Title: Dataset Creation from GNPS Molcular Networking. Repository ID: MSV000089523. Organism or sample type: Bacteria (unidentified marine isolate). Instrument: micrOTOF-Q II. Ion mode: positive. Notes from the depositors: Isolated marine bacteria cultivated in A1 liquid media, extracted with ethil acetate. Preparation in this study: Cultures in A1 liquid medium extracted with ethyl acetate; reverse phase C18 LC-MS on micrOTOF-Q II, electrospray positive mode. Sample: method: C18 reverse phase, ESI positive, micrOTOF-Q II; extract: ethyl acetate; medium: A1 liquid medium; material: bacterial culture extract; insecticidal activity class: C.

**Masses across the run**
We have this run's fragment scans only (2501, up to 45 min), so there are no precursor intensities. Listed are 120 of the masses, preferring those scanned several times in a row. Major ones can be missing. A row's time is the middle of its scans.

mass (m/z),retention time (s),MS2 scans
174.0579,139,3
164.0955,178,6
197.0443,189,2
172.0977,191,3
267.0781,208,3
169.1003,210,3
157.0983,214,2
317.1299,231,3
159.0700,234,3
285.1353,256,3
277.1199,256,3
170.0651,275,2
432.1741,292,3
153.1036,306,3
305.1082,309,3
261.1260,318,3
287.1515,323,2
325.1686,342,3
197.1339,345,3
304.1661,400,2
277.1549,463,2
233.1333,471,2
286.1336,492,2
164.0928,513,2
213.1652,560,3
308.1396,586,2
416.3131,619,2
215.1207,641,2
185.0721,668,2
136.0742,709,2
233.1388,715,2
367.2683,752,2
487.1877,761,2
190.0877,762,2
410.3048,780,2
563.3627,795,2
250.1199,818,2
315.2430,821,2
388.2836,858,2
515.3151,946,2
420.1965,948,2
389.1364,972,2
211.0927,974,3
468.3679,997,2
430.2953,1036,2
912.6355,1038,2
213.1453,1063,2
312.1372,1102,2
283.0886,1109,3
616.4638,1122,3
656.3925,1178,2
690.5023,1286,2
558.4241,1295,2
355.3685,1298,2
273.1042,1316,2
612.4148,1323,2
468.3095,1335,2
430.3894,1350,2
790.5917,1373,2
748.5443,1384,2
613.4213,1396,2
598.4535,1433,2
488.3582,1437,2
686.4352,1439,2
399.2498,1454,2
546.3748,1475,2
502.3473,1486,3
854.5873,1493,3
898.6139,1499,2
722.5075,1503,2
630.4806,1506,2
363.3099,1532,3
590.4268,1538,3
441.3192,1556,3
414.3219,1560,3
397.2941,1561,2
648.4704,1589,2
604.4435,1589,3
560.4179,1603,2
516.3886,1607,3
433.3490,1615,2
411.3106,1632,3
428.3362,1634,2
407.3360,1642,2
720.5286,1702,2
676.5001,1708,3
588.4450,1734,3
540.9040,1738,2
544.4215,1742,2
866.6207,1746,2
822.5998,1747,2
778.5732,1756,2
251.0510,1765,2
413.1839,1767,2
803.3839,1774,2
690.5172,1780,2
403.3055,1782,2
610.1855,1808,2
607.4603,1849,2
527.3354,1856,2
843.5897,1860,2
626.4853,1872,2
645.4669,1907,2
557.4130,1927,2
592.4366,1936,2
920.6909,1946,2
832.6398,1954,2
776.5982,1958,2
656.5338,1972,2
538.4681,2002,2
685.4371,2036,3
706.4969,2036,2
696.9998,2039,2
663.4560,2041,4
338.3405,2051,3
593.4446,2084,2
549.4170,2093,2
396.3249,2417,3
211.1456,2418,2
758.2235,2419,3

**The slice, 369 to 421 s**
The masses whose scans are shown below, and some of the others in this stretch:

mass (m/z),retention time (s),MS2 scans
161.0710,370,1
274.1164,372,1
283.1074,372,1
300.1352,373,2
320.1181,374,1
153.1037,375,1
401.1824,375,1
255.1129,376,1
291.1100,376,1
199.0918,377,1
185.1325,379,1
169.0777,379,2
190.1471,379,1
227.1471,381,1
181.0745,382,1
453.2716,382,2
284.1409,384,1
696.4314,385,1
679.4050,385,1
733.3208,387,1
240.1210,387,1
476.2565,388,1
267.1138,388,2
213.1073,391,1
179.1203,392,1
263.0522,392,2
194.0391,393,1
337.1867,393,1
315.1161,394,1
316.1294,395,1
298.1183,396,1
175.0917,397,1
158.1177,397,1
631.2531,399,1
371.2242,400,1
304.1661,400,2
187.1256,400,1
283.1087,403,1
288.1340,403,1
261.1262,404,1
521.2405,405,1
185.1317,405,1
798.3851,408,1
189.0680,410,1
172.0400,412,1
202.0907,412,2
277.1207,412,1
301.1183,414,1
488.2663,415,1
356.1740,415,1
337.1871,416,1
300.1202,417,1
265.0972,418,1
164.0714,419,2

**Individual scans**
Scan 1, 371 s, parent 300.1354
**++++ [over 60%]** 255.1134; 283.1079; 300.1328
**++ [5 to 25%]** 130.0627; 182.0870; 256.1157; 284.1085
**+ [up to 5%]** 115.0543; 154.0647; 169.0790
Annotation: Ion C16H18N3O3+, likely [M+H]+ of C16H17N3O3; structure open. (p = 0.96).
Peaks: 300.1328: precursor; 283.1079: C16H15N2O3+; 255.1134: C15H15N2O2+; 154.0647: C11H8N+; 130.0627: C9H8N+; 115.0543: C9H7+

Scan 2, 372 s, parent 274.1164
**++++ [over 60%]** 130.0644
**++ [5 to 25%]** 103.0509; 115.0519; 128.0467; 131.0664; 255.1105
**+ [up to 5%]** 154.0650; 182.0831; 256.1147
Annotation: Tentative composition C14H16N3O3+. (p = 0.73).
Peaks: 154.0650: C11H8N+; 130.0644: C9H8N+; 115.0519: C9H7+; 103.0509: C3H7N2O2+

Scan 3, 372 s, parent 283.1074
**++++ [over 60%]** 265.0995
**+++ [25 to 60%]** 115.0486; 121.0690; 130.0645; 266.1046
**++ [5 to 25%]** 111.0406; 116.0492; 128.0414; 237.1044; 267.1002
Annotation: Comes out with scan 1, and together they fit one molecule, C16H17N3O3, as [M+H]+ there and [M+H-NH3]+ here. The ion is then C16H15N2O3+.

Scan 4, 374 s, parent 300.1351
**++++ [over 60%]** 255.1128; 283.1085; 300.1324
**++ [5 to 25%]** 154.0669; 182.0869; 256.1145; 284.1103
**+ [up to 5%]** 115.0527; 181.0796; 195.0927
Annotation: Ion C16H18N3O3+, likely [M+H]+ of C16H17N3O3; structure open. (p = 0.96).
Peaks: 300.1324: precursor; 283.1085: C16H15N2O3+; 255.1128: C15H15N2O2+; 195.0927: C13H11N2+; 115.0527: C9H7+

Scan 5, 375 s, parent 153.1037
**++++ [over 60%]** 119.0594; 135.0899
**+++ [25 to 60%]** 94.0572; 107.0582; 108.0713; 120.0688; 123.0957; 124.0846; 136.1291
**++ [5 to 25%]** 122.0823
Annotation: Ion C8H13N2O+, likely [M+H]+ of C8H12N2O; structure open. A better scan would help confirm this. (p = 0.82).
Structure candidates for C8H12N2O [M+H]+, most likely first: CCc1cnc(CCO)cn1 (in silico) 6%; Cc1cncc(CCCO)n1 (in silico) 5%; not listed 89%
Peaks: 135.0899: C8H11N2+; 119.0594: C7H7N2+; 107.0582: C6H7N2+

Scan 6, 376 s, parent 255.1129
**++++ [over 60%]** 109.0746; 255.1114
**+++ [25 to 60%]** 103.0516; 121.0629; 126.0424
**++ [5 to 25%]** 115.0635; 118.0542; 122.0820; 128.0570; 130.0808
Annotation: Formula candidates: C15H15N2O2+, score 0.77. The first would be C15H14N2O2 as [M+H]+. If C15H15N2O2+: fragments: 121.0629 C8H9O+, 109.0746 C6H9N2+, 103.0516 C3H7N2O2+.

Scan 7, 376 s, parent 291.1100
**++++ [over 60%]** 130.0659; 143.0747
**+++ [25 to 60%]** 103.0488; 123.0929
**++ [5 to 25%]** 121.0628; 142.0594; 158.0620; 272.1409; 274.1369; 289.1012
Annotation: Tentative composition C18H15N2O2+. A better scan would help confirm this.

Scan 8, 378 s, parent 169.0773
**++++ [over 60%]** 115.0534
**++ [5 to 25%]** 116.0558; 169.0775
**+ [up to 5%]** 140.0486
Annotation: Ion C11H9N2+, likely [M+H]+ of C11H8N2; structure open. (p = 0.90).
Structure candidates for C11H8N2 [M+H]+, most likely first: Norharman, c1ccc2c(c1)[nH]c1cnccc12 6%; Carboline, c1ccc2c(c1)[nH]c1ncccc12 5%; not listed 89%
Peaks: 140.0486: C10H6N+; 115.0534: C9H7+

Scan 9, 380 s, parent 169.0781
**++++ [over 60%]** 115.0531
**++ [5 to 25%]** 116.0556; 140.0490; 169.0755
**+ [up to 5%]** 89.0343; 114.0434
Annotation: Ion C11H9N2+, likely [M+H]+ of C11H8N2; structure open. (p = 0.90). Class: Indoles and derivatives.
Structure candidates for C11H8N2 [M+H]+, most likely first: Norharman, c1ccc2c(c1)[nH]c1cnccc12 6%; Carboline, c1ccc2c(c1)[nH]c1ncccc12 5%; not listed 89%
Peaks: 169.0755: precursor; 140.0490: C10H6N+; 115.0531: C9H7+

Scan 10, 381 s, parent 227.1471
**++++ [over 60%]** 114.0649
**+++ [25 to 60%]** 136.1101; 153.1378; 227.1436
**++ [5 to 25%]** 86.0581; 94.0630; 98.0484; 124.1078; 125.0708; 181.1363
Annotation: Fragments with one fitting formula: 86.0581 C4H8NO+.

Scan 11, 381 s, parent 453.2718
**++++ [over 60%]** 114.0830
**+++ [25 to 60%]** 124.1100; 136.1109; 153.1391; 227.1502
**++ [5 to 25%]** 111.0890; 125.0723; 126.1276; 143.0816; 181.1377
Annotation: Fragments with one fitting formula: 153.1391 C9H17N2+, 126.1276 C8H16N+, 125.0723 C6H9N2O+.

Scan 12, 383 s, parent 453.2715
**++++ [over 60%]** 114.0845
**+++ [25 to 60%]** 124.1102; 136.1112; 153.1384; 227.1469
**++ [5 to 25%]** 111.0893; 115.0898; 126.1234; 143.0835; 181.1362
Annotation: Fragments with one fitting formula: 153.1384 C9H17N2+.

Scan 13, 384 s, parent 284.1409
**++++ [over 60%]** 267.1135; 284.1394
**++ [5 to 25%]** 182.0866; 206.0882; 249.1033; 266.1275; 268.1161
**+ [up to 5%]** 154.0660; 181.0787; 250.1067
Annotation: Reads as metal adduct ion. (p = 0.69)

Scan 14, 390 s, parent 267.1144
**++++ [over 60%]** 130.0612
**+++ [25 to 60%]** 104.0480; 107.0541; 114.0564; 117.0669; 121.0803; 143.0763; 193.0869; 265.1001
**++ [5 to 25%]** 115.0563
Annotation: Tentative composition C16H15N2O2+. Another ion of the same compound would help confirm this.

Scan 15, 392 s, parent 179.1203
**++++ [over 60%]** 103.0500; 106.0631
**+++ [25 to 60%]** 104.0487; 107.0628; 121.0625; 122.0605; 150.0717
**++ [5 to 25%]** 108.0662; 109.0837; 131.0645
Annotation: Tentative composition C10H15N2O+. A better scan would help confirm this. (p = 0.72).
Peaks: 122.0605: C7H8NO+; 121.0625: C8H9O+; 106.0631: C7H8N+; 104.0487: C7H6N+

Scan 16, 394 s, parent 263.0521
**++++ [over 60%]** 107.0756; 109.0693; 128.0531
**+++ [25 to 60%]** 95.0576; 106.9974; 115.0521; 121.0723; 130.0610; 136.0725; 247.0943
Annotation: Unknown.

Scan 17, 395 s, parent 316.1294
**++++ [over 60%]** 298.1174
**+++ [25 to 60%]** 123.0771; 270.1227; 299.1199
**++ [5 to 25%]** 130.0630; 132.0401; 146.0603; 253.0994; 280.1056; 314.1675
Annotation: Ion C16H18N3O4+, likely [M+H]+ of C16H17N3O4; structure open. (p = 0.92).
Structure candidates for C16H17N3O4 [M+H]+, most likely first: Asperochramide D, O=C1NC(CC2(O)C(=O)Nc3ccccc32)C(=O)N2CCCC12 19%; O=C1C2CCCN2C(=O)C2(O)CC3(O)c4ccccc4NC3N12 (in silico) 3%; O=C1C2C(O)C3(O)c4ccccc4NC3N2C(=O)C2CCCN12 (in silico) 3%; not listed 75%
Peaks: 298.1174: C16H16N3O3+; 280.1056: C16H14N3O2+; 270.1227: C15H16N3O2+; 146.0603: C9H8NO+; 132.0401: C3H6N3O3+; 130.0630: C9H8N+; 123.0771: C3H11N2O3+

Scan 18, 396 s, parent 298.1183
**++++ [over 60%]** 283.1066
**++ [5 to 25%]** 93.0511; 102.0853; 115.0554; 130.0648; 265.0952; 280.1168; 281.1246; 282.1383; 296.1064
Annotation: Ion formula C16H16N3O3+; adduct and structure open. Another ion of the same compound would help confirm this.

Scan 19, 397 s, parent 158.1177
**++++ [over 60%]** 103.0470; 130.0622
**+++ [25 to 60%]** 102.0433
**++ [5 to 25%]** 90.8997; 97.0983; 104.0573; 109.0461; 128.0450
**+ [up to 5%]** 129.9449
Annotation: Tentative composition C8H16NO2+. Some main peaks are unassigned, so the spectrum may be mixed.

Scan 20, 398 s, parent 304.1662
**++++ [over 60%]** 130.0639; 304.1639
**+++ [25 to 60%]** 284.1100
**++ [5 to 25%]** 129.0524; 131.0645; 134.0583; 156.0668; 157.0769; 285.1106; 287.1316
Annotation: Tentative composition C16H22N3O3+. (p = 0.80).
Peaks: 304.1639: precursor; 157.0769: C10H9N2+; 134.0583: C8H8NO+; 130.0639: C9H8N+

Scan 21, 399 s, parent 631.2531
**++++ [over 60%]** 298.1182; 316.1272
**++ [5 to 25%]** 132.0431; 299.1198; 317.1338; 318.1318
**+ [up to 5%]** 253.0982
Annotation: Elutes with scan 17, and together they fit one molecule, C16H17N3O4, as [M+H]+ there and [2M+H]+ here. The ion is then C32H35N6O8+.
Peaks: 132.0431: C8H6NO+

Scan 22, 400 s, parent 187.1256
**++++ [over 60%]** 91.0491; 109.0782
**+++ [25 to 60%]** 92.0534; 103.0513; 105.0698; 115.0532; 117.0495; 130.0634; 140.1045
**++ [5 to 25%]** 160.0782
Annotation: Mass differences fit C6H6 to 109.0782.

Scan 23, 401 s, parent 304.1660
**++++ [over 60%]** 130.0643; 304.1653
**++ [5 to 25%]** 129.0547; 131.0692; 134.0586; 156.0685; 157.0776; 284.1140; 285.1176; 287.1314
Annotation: Tentative composition C16H22N3O3+. (p = 0.80).
Peaks: 304.1653: precursor; 134.0586: C8H8NO+; 130.0643: C9H8N+; 129.0547: C6H9O3+

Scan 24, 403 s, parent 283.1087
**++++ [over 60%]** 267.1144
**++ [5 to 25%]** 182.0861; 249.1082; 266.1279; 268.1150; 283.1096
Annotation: Tentative composition C14H16N2NaO3+. Another ion of the same compound would help confirm this. Some main peaks are unassigned, so the spectrum may be mixed.

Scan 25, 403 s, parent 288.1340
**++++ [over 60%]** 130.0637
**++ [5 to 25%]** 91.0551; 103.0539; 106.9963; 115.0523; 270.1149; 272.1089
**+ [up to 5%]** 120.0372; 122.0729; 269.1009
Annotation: Tentative composition C15H18N3O3+. (p = 0.63).
Peaks: 130.0637: C9H8N+; 115.0523: C9H7+; 103.0539: C8H7+; 91.0551: C7H7+

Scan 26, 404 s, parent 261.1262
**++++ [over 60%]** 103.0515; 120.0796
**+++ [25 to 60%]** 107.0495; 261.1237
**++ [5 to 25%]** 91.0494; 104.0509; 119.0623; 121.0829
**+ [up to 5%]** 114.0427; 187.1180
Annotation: Tentative composition C14H17N2O3+. (p = 0.79).
Peaks: 261.1237: precursor; 120.0796: C8H10N+; 107.0495: C7H7O+; 103.0515: C3H7N2O2+; 91.0494: C2H7N2O2+

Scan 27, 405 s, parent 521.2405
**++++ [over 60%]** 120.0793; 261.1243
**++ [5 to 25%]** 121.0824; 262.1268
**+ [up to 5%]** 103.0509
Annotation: Ion formula C28H33N4O6+; adduct and structure open. (p = 0.98).
Peaks: 120.0793: C8H10N+; 103.0509: C3H7N2O2+

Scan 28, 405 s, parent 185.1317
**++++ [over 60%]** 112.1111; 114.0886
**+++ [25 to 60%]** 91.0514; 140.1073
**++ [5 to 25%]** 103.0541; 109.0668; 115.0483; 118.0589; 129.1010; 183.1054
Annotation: Not annotated.

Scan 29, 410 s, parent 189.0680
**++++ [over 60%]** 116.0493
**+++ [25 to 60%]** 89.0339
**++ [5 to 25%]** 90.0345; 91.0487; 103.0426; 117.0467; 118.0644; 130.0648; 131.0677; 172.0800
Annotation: Ion C10H9N2O2+, likely [M+H]+ of C10H8N2O2; structure open. A better scan would help confirm this. (p = 0.79).
Peaks: 130.0648: C9H8N+; 118.0644: C8H8N+; 116.0493: C8H6N+; 89.0339: C2H5N2O2+

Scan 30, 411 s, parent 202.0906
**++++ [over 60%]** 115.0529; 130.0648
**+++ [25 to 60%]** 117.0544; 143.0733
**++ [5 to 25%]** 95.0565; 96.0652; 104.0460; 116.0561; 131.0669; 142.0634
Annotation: Tentative composition C9H16NO2S+. A better scan would help confirm this. (p = 0.71).
Peaks: 130.0648: C9H8N+; 115.0529: C9H7+

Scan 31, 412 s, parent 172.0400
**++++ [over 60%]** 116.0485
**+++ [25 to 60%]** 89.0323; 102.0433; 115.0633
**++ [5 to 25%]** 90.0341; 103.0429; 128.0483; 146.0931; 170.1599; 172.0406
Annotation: Tentative composition C10H6NO2+. Another ion of the same compound would help confirm this. Some main peaks are unassigned, so the spectrum may be mixed.

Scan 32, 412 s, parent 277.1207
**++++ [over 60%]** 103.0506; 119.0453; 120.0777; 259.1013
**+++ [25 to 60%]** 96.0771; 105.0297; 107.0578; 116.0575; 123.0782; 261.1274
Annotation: Unassigned.

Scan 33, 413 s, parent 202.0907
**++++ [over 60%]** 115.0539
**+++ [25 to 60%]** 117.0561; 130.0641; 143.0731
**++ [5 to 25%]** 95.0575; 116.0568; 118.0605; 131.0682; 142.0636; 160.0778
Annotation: Tentative composition C9H16NO2S+. A better scan would help confirm this. (p = 0.69).
Peaks: 160.0778: C7H14NOS+; 130.0641: C9H8N+; 115.0539: C9H7+

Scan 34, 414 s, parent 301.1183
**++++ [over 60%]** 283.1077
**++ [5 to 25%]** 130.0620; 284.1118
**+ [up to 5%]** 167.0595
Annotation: [M+H]+ of C16H16N2O4; best candidate, uncertain: 3,4,5-trihydroxy-1-(9H-pyrido[3,4-b]indol-1-yl)pentan-1-one, O=C(CC(O)C(O)CO)c1nccc2c1[nH]c1ccccc12. A better scan would help confirm this. (p = 0.52).
Structure candidates for C16H16N2O4 [M+H]+, most likely first: 3,4,5-trihydroxy-1-(9H-pyrido[3,4-b]indol-1-yl)pentan-1-one, O=C(CC(O)C(O)CO)c1nccc2c1[nH]c1ccccc12 52%; 3,4,5-trihydroxy-2-(9H-pyrido[3,4-b]indol-1-yl)pentanal, O=CC(c1nccc2c1[nH]c1ccccc12)C(O)C(O)CO 6%; not listed 42%
Peaks: 283.1077: C16H15N2O3+; 167.0595: C11H7N2+

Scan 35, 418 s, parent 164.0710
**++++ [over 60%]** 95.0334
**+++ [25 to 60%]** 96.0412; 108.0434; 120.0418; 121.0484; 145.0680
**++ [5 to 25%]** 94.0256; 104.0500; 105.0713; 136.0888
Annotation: Ion C9H10NO2+, likely [M+H]+ of C9H9NO2; structure open. Some main peaks are unassigned, so the spectrum may be mixed.

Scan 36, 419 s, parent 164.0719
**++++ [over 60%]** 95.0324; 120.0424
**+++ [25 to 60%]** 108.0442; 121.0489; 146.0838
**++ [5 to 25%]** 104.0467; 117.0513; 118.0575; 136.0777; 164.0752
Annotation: Tentative composition C9H10NO2+. Some main peaks are unassigned, so the spectrum may be mixed.

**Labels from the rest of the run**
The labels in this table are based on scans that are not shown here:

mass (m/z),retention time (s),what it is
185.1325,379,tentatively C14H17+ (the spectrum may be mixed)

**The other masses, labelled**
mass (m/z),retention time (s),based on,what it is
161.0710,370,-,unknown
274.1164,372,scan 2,tentatively C14H16N3O3+
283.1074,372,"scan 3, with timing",probably [M+H-NH3]+ of the molecule that gives 300.1352 (C16H17N3O3)
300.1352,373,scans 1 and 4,probably C16H17N3O3 [M+H]+
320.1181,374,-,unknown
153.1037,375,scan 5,probably C8H12N2O [M+H]+
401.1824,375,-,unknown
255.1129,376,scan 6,unknown
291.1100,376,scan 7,tentatively C18H15N2O2+
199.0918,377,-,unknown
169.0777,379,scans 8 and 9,probably C11H8N2 [M+H]+
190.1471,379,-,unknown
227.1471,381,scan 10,unknown
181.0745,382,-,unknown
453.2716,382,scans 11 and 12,unknown
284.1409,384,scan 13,probably a metal adduct ion
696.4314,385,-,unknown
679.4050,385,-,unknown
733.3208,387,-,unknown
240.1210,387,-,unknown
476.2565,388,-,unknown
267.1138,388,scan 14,tentatively C16H15N2O2+
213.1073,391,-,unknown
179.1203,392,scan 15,tentatively C10H15N2O+
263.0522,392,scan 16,unknown
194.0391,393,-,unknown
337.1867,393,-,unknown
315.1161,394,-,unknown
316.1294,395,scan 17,probably C16H17N3O4 [M+H]+
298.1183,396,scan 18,probably C16H16N3O3+
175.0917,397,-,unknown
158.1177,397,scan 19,tentatively C8H16NO2+ (the spectrum may be mixed)
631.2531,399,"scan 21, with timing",probably [2M+H]+ of the molecule that gives 316.1294 (C16H17N3O4)
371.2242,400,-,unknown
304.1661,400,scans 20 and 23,tentatively C16H22N3O3+
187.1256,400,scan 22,unknown
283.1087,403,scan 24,tentatively C14H16N2NaO3+ (the spectrum may be mixed)
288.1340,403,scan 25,tentatively C15H18N3O3+
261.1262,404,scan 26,tentatively C14H17N2O3+
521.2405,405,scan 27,C28H33N4O6+
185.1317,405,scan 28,unknown
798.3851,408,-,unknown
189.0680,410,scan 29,probably C10H8N2O2 [M+H]+
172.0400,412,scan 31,tentatively C10H6NO2+ (the spectrum may be mixed)
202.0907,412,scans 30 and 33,tentatively C9H16NO2S+
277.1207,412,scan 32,unknown
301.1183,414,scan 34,"tentatively 3,4,5-trihydroxy-1-(9H-pyrido[3,4-b]indol-1-yl)pentan-1-one, C16H16N2O4 [M+H]+"
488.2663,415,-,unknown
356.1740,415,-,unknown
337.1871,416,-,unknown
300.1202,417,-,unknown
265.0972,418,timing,probably [M+H-2H2O]+ of the molecule that gives 301.1183 (C16H16N2O4)
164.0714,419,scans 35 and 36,probably C9H9NO2 [M+H]+ (the spectrum may be mixed)

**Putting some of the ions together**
- At 373 s, 2 masses probably come from one molecule, C16H17N3O3: 300.1352 [M+H]+ and 283.1074 [M+H-NH3]+.
- At 395 s, 2 masses probably come from one molecule, C16H17N3O4: 316.1294 [M+H]+ and 631.2531 [2M+H]+.
- At 414 s, 2 masses probably come from one molecule, tentatively 3,4,5-trihydroxy-1-(9H-pyrido[3,4-b]indol-1-yl)pentan-1-one (C16H16N2O4): 301.1183 [M+H]+ and 265.0972 [M+H-2H2O]+.